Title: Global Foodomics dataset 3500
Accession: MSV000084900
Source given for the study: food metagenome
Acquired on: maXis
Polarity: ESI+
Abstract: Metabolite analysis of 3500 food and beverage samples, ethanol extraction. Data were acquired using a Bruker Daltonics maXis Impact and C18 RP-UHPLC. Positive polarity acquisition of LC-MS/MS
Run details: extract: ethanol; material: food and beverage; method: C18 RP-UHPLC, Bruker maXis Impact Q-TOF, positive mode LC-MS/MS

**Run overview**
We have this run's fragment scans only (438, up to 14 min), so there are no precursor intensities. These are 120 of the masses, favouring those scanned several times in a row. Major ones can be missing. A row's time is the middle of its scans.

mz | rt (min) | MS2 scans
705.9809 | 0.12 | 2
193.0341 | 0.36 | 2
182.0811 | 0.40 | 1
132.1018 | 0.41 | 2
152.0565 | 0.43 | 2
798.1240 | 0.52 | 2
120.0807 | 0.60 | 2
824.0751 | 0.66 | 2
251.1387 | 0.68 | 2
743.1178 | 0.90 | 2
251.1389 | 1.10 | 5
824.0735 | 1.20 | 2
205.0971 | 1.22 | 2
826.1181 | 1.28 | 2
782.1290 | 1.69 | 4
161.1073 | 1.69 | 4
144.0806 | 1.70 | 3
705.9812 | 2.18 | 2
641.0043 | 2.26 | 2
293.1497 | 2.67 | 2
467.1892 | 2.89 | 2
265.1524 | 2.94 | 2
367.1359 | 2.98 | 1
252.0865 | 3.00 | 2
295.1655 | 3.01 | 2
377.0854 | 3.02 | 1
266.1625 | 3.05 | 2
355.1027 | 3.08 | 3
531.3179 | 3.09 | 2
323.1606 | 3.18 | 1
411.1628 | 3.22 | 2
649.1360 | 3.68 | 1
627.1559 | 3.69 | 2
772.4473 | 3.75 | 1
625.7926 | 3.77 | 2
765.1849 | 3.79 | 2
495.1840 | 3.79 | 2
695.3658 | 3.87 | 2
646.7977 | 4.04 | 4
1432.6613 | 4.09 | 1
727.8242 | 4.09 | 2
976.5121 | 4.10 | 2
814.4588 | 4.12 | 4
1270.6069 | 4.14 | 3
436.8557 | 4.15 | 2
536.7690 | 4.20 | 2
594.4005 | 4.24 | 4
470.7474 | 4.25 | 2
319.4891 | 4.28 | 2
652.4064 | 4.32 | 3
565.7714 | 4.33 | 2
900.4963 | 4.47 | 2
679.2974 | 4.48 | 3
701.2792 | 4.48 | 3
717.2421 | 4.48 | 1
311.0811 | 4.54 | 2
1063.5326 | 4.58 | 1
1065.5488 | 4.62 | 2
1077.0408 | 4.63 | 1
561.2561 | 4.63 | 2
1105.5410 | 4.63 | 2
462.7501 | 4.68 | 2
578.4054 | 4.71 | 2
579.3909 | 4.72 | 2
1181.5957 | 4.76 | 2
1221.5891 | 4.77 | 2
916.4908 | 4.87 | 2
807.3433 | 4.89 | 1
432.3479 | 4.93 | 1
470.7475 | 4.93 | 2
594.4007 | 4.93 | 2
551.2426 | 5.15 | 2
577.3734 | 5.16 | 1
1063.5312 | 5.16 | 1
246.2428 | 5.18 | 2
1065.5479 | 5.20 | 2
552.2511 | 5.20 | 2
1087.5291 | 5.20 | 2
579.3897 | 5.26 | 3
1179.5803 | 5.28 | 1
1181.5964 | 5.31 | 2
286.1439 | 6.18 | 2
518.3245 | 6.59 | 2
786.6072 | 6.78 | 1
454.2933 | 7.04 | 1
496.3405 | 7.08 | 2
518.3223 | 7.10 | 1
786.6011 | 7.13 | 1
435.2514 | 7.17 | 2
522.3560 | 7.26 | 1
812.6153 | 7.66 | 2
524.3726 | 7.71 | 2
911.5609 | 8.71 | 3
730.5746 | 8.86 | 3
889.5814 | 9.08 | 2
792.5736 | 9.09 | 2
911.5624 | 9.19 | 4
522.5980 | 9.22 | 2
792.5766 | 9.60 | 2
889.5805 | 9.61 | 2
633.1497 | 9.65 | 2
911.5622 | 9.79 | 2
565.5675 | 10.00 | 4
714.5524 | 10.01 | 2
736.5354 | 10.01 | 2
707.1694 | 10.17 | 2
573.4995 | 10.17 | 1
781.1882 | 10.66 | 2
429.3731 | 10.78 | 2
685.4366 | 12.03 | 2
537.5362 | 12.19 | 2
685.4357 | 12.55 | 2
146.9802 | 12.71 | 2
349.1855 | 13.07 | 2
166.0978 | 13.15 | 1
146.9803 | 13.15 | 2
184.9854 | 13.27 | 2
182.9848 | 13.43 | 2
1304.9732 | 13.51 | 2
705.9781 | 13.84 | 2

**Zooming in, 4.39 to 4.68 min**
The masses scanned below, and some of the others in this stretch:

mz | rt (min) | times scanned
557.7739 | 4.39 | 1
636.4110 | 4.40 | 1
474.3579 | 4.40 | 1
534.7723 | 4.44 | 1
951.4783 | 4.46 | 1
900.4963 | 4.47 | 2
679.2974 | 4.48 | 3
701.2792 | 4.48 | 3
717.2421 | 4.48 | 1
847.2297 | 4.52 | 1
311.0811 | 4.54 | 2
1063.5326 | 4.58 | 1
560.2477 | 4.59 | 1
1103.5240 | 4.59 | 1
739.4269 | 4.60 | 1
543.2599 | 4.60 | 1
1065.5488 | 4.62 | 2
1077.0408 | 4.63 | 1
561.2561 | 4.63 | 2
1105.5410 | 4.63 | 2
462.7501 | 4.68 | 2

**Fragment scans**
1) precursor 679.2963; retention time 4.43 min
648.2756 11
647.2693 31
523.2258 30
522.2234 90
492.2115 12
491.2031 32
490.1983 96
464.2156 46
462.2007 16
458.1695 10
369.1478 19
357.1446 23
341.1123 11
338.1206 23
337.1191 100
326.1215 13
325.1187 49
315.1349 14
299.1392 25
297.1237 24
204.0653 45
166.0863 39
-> [M+H]+ of C35H42N4O10; best candidate, uncertain: Hv-NCC-1, COC(=O)C1C(=O)c2c([nH]c(Cc3[nH]c(C=O)c(C)c3CCO)c2C)C1c1[nH]c(CC2NC(=O)C(C(O)CO)=C2C)c(C)c1CCC(=O)O. (p = 0.68). Class: Tetrapyrroles and derivatives.
Possible structures for C35H42N4O10 [M+H]+ (probability): 0.68 Hv-NCC-1, COC(=O)C1C(=O)c2c([nH]c(Cc3[nH]c(C=O)c(C)c3CCO)c2C)C1c1[nH]c(CC2NC(=O)C(C(O)CO)=C2C)c(C)c1CCC(=O)O | 0.32 other
Peak assignments: 647.2693 = C34H39N4O9+ loss of CH4O | 522.2234 = C28H32N3O7+ | 492.2115 = C27H30N3O6+ | 464.2156 = C26H30N3O5+ | 462.2007 = C26H28N3O5+ | 458.1695 = C26H24N3O5+ | 369.1478 = C25H21O3+ | 357.1446 = C19H21N2O5+ | 341.1123 = C18H17N2O5+ | 337.1191 = C19H17N2O4+ | 325.1187 = C18H17N2O4+ | 315.1349 = C17H19N2O4+ | 299.1392 = C17H19N2O3+ | 297.1237 = C17H17N2O3+ | 204.0653 = C11H10NO3+ | 166.0863 = C9H12NO2+

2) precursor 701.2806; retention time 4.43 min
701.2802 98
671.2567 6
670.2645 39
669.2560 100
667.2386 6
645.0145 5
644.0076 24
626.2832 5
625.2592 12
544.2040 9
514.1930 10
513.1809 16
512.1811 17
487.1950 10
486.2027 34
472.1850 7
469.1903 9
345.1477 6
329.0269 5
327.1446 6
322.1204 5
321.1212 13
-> Elutes with scan 1, and together they fit one molecule, C35H42N4O10, as [M+H]+ there and [M+Na]+ here. So this ion is probably C35H42N4NaO10+.

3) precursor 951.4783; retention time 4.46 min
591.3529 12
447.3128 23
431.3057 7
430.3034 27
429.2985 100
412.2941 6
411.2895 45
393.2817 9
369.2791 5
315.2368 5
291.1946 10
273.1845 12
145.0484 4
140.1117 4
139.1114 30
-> Ion C45H75O21+, likely [M+H]+ of C45H74O21; structure open. (p = 0.79). Class: Steroids and steroid derivatives.
Peak assignments: 591.3529 = C33H51O9+ | 429.2985 = C27H41O4+ | 411.2895 = C27H39O3+ | 369.2791 = C25H37O2+ | 291.1946 = C18H27O3+ | 273.1845 = C18H25O2+ | 145.0484 = C6H9O4+ | 139.1114 = C9H15O+

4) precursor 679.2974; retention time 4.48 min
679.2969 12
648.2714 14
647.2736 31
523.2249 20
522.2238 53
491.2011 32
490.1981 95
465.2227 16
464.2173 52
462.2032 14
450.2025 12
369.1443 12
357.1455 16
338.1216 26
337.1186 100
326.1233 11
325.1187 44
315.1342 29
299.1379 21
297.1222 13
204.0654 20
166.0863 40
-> [M+H]+ of C35H42N4O10; best candidate, uncertain: Hv-NCC-1, COC(=O)C1C(=O)c2c([nH]c(Cc3[nH]c(C=O)c(C)c3CCO)c2C)C1c1[nH]c(CC2NC(=O)C(C(O)CO)=C2C)c(C)c1CCC(=O)O. (p = 0.69).
Possible structures for C35H42N4O10 [M+H]+ (probability): 0.69 Hv-NCC-1, COC(=O)C1C(=O)c2c([nH]c(Cc3[nH]c(C=O)c(C)c3CCO)c2C)C1c1[nH]c(CC2NC(=O)C(C(O)CO)=C2C)c(C)c1CCC(=O)O | 0.31 other
Peak assignments: 679.2969 = precursor | 522.2238 = C28H32N3O7+ | 464.2173 = C26H30N3O5+ | 450.2025 = C25H28N3O5+ | 369.1443 = C20H21N2O5+ | 357.1455 = C19H21N2O5+ | 337.1186 = C19H17N2O4+ | 325.1187 = C18H17N2O4+ | 315.1342 = C17H19N2O4+ | 299.1379 = C17H19N2O3+ | 297.1222 = C17H17N2O3+ | 204.0654 = C11H10NO3+ | 166.0863 = C9H12NO2+

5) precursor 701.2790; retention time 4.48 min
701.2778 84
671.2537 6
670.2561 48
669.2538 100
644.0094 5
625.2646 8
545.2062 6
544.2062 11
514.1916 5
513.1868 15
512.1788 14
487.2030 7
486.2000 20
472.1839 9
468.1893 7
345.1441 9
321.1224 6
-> Appears at about the same time as scan 1, and together they fit one molecule, C35H42N4O10, as [M+H]+ there and [M+Na]+ here. Likely Hv-NCC-1, COC(=O)C1C(=O)c2c([nH]c(Cc3[nH]c(C=O)c(C)c3CCO)c2C)C1c1[nH]c(CC2NC(=O)C(C(O)CO)=C2C)c(C)c1CCC(=O)O (C35H42N4O10, [M+Na]+). (p = 0.71). Class: Tetrapyrroles and derivatives.
Possible structures for C35H42N4O10 [M+Na]+ (probability): 0.71 Hv-NCC-1, COC(=O)C1C(=O)c2c([nH]c(Cc3[nH]c(C=O)c(C)c3CCO)c2C)C1c1[nH]c(CC2NC(=O)C(C(O)CO)=C2C)c(C)c1CCC(=O)O | 0.29 other
Peak assignments: 701.2778 = precursor | 669.2538 = C34H38N4NaO9+ loss of CH4O | 321.1224 = C19H17N2O3+

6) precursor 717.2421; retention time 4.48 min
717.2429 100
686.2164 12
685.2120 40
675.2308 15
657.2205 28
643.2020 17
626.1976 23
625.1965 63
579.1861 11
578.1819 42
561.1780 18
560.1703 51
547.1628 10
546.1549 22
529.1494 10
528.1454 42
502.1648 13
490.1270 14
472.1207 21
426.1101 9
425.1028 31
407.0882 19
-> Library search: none. Formula: undetermined. Precursor loses C2H2O to 675.2308, C2H4O2 to 657.2205.

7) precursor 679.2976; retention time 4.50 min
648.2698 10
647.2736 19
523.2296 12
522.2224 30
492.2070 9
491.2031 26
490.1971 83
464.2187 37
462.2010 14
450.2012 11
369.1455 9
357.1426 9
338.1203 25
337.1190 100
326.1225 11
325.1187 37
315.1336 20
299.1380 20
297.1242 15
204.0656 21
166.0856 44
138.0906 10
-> Elutes with scan 5, and together they fit one molecule, C35H42N4O10, as [M+Na]+ there and [M+H]+ here. [M+H]+ of C35H42N4O10; best candidate, uncertain: Hv-NCC-1, COC(=O)C1C(=O)c2c([nH]c(Cc3[nH]c(C=O)c(C)c3CCO)c2C)C1c1[nH]c(CC2NC(=O)C(C(O)CO)=C2C)c(C)c1CCC(=O)O. (p = 0.69). Class: Tetrapyrroles and derivatives.
Possible structures for C35H42N4O10 [M+H]+ (probability): 0.69 Hv-NCC-1, COC(=O)C1C(=O)c2c([nH]c(Cc3[nH]c(C=O)c(C)c3CCO)c2C)C1c1[nH]c(CC2NC(=O)C(C(O)CO)=C2C)c(C)c1CCC(=O)O | 0.31 other
Peak assignments: 522.2224 = C28H32N3O7+ | 490.1971 = C27H28N3O6+ | 462.2010 = C26H28N3O5+ | 450.2012 = C25H28N3O5+ | 369.1455 = C20H21N2O5+ | 357.1426 = C19H21N2O5+ | 337.1190 = C19H17N2O4+ | 325.1187 = C18H17N2O4+ | 315.1336 = C17H19N2O4+ | 299.1380 = C17H19N2O3+ | 297.1242 = C17H17N2O3+ | 204.0656 = C11H10NO3+ | 166.0856 = C9H12NO2+ | 138.0906 = C8H12NO+

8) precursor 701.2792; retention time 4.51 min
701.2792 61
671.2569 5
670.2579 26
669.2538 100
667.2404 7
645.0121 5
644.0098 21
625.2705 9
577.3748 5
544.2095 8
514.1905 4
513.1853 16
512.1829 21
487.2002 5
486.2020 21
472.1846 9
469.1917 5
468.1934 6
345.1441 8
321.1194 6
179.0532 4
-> Elutes with scan 1, and together they fit one molecule, C35H42N4O10, as [M+H]+ there and [M+Na]+ here. [M+Na]+ of C35H42N4O10; best candidate, uncertain: Hv-NCC-1, COC(=O)C1C(=O)c2c([nH]c(Cc3[nH]c(C=O)c(C)c3CCO)c2C)C1c1[nH]c(CC2NC(=O)C(C(O)CO)=C2C)c(C)c1CCC(=O)O. (p = 0.66). Class: Tetrapyrroles and derivatives. This scan alone may not settle the call.
Possible structures for C35H42N4O10 [M+Na]+ (probability): 0.66 Hv-NCC-1, COC(=O)C1C(=O)c2c([nH]c(Cc3[nH]c(C=O)c(C)c3CCO)c2C)C1c1[nH]c(CC2NC(=O)C(C(O)CO)=C2C)c(C)c1CCC(=O)O | 0.34 other
Peak assignments: 701.2792 = precursor | 669.2538 = C34H38N4NaO9+ loss of CH4O | 179.0532 = C5H8N4NaO2+

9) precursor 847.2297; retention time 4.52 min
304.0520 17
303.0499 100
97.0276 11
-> [M+H]+ of C39H42O21; a weak lead is CC1OC(OCC2OC(Oc3c(-c4ccc(O)c(O)c4)oc4cc(O)cc(O)c4c3=O)C(OC3OCC(O)(COC(=O)c4ccccc4)C3O)C(O)C2O)C(O)C(O)C1O or something close to it. (p = 0.51). Class: Flavonoids.
Possible structures for C39H42O21 [M+H]+ (probability): 0.42 CC1OC(OCC2OC(Oc3c(-c4ccc(O)c(O)c4)oc4cc(O)cc(O)c4c3=O)C(OC3OCC(O)(COC(=O)c4ccccc4)C3O)C(O)C2O)C(O)C(O)C1O | 0.58 other
Peak assignments: 303.0499 = C15H11O7+ | 97.0276 = C5H5O2+

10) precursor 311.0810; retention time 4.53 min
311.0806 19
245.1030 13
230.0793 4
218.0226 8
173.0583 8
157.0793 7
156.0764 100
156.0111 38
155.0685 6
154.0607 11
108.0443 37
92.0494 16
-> Likely Sulfadimethoxine, COc1cc(NS(=O)(=O)c2ccc(N)cc2)nc(OC)n1 (C12H14N4O4S, [M+H]+). (p = 0.79). Class: Benzene and substituted derivatives.
Possible structures for C12H14N4O4S [M+H]+ (probability): 0.79 Sulfadimethoxine, COc1cc(NS(=O)(=O)c2ccc(N)cc2)nc(OC)n1 | 0.09 sulphamoprine, COc1cc(OC)nc(NS(=O)(=O)c2ccc(N)cc2)n1 | 0.05 Sulfadoxine, COc1ncnc(NS(=O)(=O)c2ccc(N)cc2)c1OC | 0.07 other
Peak assignments: 311.0806 = precursor | 245.1030 = C12H13N4O2+ loss of H2O2S | 218.0226 = C6H8N3O4S+ from *S(=O)(=O)Nc1cc(OC)nc(OC)n1 | 156.0764 = C6H10N3O2+ from *Nc1cc(OC)nc(OC)n1 | 156.0111 = C6H6NO2S+ from *S(=O)(=O)c1ccc(N)cc1 | 154.0607 = C6H8N3O2+ from *Nc1cc(OC)nc(OC)n1 | 108.0443 = C6H6NO+ | 92.0494 = C6H6N+ from *c1ccc(N)cc1

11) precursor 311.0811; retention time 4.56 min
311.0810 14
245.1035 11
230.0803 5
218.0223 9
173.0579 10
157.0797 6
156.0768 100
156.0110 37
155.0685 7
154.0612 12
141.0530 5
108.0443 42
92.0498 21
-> Likely Sulfadimethoxine, COc1cc(NS(=O)(=O)c2ccc(N)cc2)nc(OC)n1 (C12H14N4O4S, [M+H]+). (p = 0.79). Class: Benzene and substituted derivatives.
Possible structures for C12H14N4O4S [M+H]+ (probability): 0.79 Sulfadimethoxine, COc1cc(NS(=O)(=O)c2ccc(N)cc2)nc(OC)n1 | 0.09 sulphamoprine, COc1cc(OC)nc(NS(=O)(=O)c2ccc(N)cc2)n1 | 0.05 Sulfadoxine, COc1ncnc(NS(=O)(=O)c2ccc(N)cc2)c1OC | 0.07 other
Peak assignments: 311.0810 = precursor | 245.1035 = C12H13N4O2+ loss of H2O2S | 218.0223 = C6H8N3O4S+ from *S(=O)(=O)Nc1cc(OC)nc(OC)n1 | 156.0768 = C6H10N3O2+ from *Nc1cc(OC)nc(OC)n1 | 156.0110 = C6H6NO2S+ from *S(=O)(=O)c1ccc(N)cc1 | 154.0612 = C6H8N3O2+ from *Nc1cc(OC)nc(OC)n1 | 108.0443 = C6H6NO+ | 92.0498 = C6H6N+ from *c1ccc(N)cc1

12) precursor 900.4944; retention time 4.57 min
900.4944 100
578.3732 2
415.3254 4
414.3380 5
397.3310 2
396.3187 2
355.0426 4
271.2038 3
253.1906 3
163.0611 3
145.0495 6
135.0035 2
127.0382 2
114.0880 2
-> Ion C45H74NO17+, likely [M+H]+ of C45H73NO17; structure open.

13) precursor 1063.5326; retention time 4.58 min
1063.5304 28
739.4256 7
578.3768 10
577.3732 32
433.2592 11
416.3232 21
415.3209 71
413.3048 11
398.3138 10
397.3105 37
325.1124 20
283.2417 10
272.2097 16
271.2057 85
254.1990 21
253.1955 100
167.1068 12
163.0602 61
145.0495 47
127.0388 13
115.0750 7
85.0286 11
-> [M+H-H2O]+ of C51H84O24; a weak lead is CC(CCC1(O)OC2CC3C4CC=C5CC(OC6OC(CO)C(OC7OC(CO)C(O)C(O)C7OC7OC(CO)C(O)C(O)C7O)C(O)C6O)CCC5(C)C4CCC3(C)C2C1C)COC1OC(CO)C(O)C(O)C1O or something close to it. (p = 0.51). Class: Steroids and steroid derivatives.
Peak assignments: 1063.5304 = precursor | 739.4256 = C39H63O13+ | 433.2592 = C25H37O6+ | 415.3209 = C27H43O3+ | 413.3048 = C27H41O3+ | 397.3105 = C27H41O2+ | 325.1124 = C12H21O10+ | 283.2417 = C21H31+ | 271.2057 = C19H27O+ | 253.1955 = C19H25+ | 167.1068 = C10H15O2+ | 163.0602 = C6H11O5+ | 145.0495 = C6H9O4+ | 127.0388 = C6H7O3+ | 115.0750 = C6H11O2+ | 85.0286 = C4H5O2+

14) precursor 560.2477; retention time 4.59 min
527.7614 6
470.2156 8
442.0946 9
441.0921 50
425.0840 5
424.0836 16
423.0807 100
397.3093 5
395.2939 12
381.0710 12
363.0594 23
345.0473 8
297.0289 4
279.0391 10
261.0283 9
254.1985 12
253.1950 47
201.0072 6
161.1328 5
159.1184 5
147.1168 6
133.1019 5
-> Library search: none. Formula: undetermined. Small ions: 161.1328 C12H17+, 147.1168 C11H15+.

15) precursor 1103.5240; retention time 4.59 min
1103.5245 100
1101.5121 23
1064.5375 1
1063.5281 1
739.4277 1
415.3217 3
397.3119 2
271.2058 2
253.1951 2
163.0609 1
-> Elutes with scan 13, and together they fit one molecule, C51H84O24, as [M+H-H2O]+ there and [M+Na]+ here. The ion is then C51H84NaO24+.

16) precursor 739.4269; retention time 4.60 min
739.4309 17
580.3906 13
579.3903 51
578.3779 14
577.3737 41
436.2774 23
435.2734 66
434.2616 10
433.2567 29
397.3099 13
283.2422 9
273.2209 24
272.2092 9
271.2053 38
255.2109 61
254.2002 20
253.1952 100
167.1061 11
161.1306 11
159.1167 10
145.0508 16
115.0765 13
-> Best ion formula, uncertain: C39H63O13+. (p = 0.67).
Possible structures for C39H62O13 [M+H]+ (probability): 0.06 Melongoside F, CC1CCC2(OC1)OC1CC3C4CC=C5CC(OC6OC(CO)C(O)C(O)C6OC6OC(CO)C(O)C(O)C6O)CCC5(C)C4CCC3(C)C1C2C | 0.04 CC1=C(CCC(C)COC2OC(CO)C(O)C(O)C2O)OC2CC3C4CC=C5CC(OC6OC(CO)C(O)C(O)C6O)CCC5(C)C4CCC3(C)C12 | 0.90 other
Peak assignments: 739.4309 = precursor | 579.3903 = C33H55O8+ | 577.3737 = C33H53O8+ | 435.2734 = C25H39O6+ | 433.2567 = C25H37O6+ | 397.3099 = C27H41O2+ | 283.2422 = C21H31+ | 273.2209 = C19H29O+ | 271.2053 = C19H27O+ | 255.2109 = C19H27+ | 253.1952 = C19H25+ | 167.1061 = C10H15O2+ | 159.1167 = C12H15+

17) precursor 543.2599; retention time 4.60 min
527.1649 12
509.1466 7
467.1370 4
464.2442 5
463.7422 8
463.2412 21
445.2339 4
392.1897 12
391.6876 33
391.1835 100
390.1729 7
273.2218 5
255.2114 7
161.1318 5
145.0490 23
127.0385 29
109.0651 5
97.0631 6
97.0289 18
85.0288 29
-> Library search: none. Formula: undetermined. Small ions: 161.1318 C12H17+, 97.0289 C5H5O2+, 85.0288 C4H5O2+.

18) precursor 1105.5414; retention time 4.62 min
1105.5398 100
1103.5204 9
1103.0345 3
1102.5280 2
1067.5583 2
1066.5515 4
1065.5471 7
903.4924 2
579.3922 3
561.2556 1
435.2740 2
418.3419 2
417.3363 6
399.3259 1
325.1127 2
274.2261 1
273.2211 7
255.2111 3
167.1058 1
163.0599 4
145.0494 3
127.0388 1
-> Best ion formula, uncertain: C51H86NaO24+. (p = 0.57).
Peak assignments: 1105.5398 = precursor | 435.2740 = C25H39O6+ | 417.3363 = C27H45O3+ | 399.3259 = C27H43O2+ | 325.1127 = C12H21O10+ | 273.2211 = C19H29O+ | 255.2111 = C19H27+ | 167.1058 = C10H15O2+ | 163.0599 = C6H11O5+ | 145.0494 = C6H9O4+ | 127.0388 = C6H7O3+

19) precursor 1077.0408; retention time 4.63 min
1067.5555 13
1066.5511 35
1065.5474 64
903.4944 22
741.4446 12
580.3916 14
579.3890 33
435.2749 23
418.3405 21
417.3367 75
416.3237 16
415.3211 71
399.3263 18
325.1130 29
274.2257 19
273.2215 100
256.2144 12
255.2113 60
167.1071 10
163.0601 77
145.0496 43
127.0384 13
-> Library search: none. Formula: undetermined. Small ions: 167.1071 C10H15O2+.

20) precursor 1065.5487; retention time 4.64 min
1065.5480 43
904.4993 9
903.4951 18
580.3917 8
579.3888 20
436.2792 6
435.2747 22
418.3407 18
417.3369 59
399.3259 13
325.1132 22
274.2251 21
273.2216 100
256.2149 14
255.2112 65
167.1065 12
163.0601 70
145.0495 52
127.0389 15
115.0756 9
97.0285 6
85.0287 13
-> Composition C51H85O23+; not identified further. (p = 1.00). Class: Steroids and steroid derivatives.
Peak assignments: 1065.5480 = precursor | 903.4951 = C45H75O18+ | 435.2747 = C25H39O6+ | 417.3369 = C27H45O3+ | 399.3259 = C27H43O2+ | 325.1132 = C12H21O10+ | 273.2216 = C19H29O+ | 255.2112 = C19H27+ | 167.1065 = C10H15O2+ | 163.0601 = C6H11O5+ | 145.0495 = C6H9O4+ | 127.0389 = C6H7O3+ | 115.0756 = C6H11O2+ | 97.0285 = C5H5O2+ | 85.0287 = C4H5O2+

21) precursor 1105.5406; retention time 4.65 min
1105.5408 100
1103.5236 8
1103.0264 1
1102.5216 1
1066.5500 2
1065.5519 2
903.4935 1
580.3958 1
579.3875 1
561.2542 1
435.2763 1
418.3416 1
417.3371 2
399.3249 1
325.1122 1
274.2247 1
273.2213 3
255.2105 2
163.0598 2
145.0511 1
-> Composition C51H86NaO24+; not identified further.

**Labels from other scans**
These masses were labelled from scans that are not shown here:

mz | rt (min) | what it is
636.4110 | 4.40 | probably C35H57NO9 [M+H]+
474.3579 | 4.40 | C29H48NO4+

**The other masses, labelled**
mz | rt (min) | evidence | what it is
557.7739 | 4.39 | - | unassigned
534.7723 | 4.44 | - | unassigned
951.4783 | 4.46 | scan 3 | probably C45H74O21 [M+H]+
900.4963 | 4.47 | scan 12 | probably C45H73NO17 [M+H]+
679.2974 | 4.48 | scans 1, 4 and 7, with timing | probably [M+H]+ of the molecule that gives 701.2792 (likely Hv-NCC-1)
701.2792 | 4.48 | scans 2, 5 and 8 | likely Hv-NCC-1, C35H42N4O10 [M+Na]+
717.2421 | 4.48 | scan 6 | unassigned
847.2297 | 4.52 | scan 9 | tentatively CC1OC(OCC2OC(Oc3c(-c4ccc(O)c(O)c4)oc4cc(O)cc(O)c4c3=O)C(OC3OCC(O)(COC(=O)c4ccccc4)C3O)C(O)C2O)C(O)C(O)C1O or an isomer, C39H42O21 [M+H]+
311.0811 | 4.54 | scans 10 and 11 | likely Sulfadimethoxine, C12H14N4O4S [M+H]+, often an added standard
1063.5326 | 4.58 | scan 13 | tentatively CC(CCC1(O)OC2CC3C4CC=C5CC(OC6OC(CO)C(OC7OC(CO)C(O)C(O)C7OC7OC(CO)C(O)C(O)C7O)C(O)C6O)CCC5(C)C4CCC3(C)C2C1C)COC1OC(CO)C(O)C(O)C1O or an isomer, C51H84O24 [M+H-H2O]+
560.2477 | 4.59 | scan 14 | unassigned
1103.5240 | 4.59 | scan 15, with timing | probably [M+Na]+ of the molecule that gives 1063.5326 (C51H84O24)
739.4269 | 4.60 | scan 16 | tentatively C39H63O13+
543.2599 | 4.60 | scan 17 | unassigned
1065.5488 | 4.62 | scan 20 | C51H85O23+
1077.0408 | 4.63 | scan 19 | unassigned
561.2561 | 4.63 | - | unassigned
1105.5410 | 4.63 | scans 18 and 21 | tentatively C51H86NaO24+
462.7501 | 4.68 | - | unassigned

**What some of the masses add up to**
- At 4.48 min, 2 masses probably come from one molecule, likely Hv-NCC-1 (C35H42N4O10): 701.2792 [M+Na]+ and 679.2974 [M+H]+.
- At 4.58 min, 2 masses probably come from one molecule, tentatively CC(CCC1(O)OC2CC3C4CC=C5CC(OC6OC(CO)C(OC7OC(CO)C(O)C(O)C7OC7OC(CO)C(O)C(O)C7O)C(O)C6O)CCC5(C)C4CCC3(C)C2C1C)COC1OC(CO)C(O)C(O)C1O or an isomer (C51H84O24): 1063.5326 [M+H-H2O]+ and 1103.5240 [M+Na]+.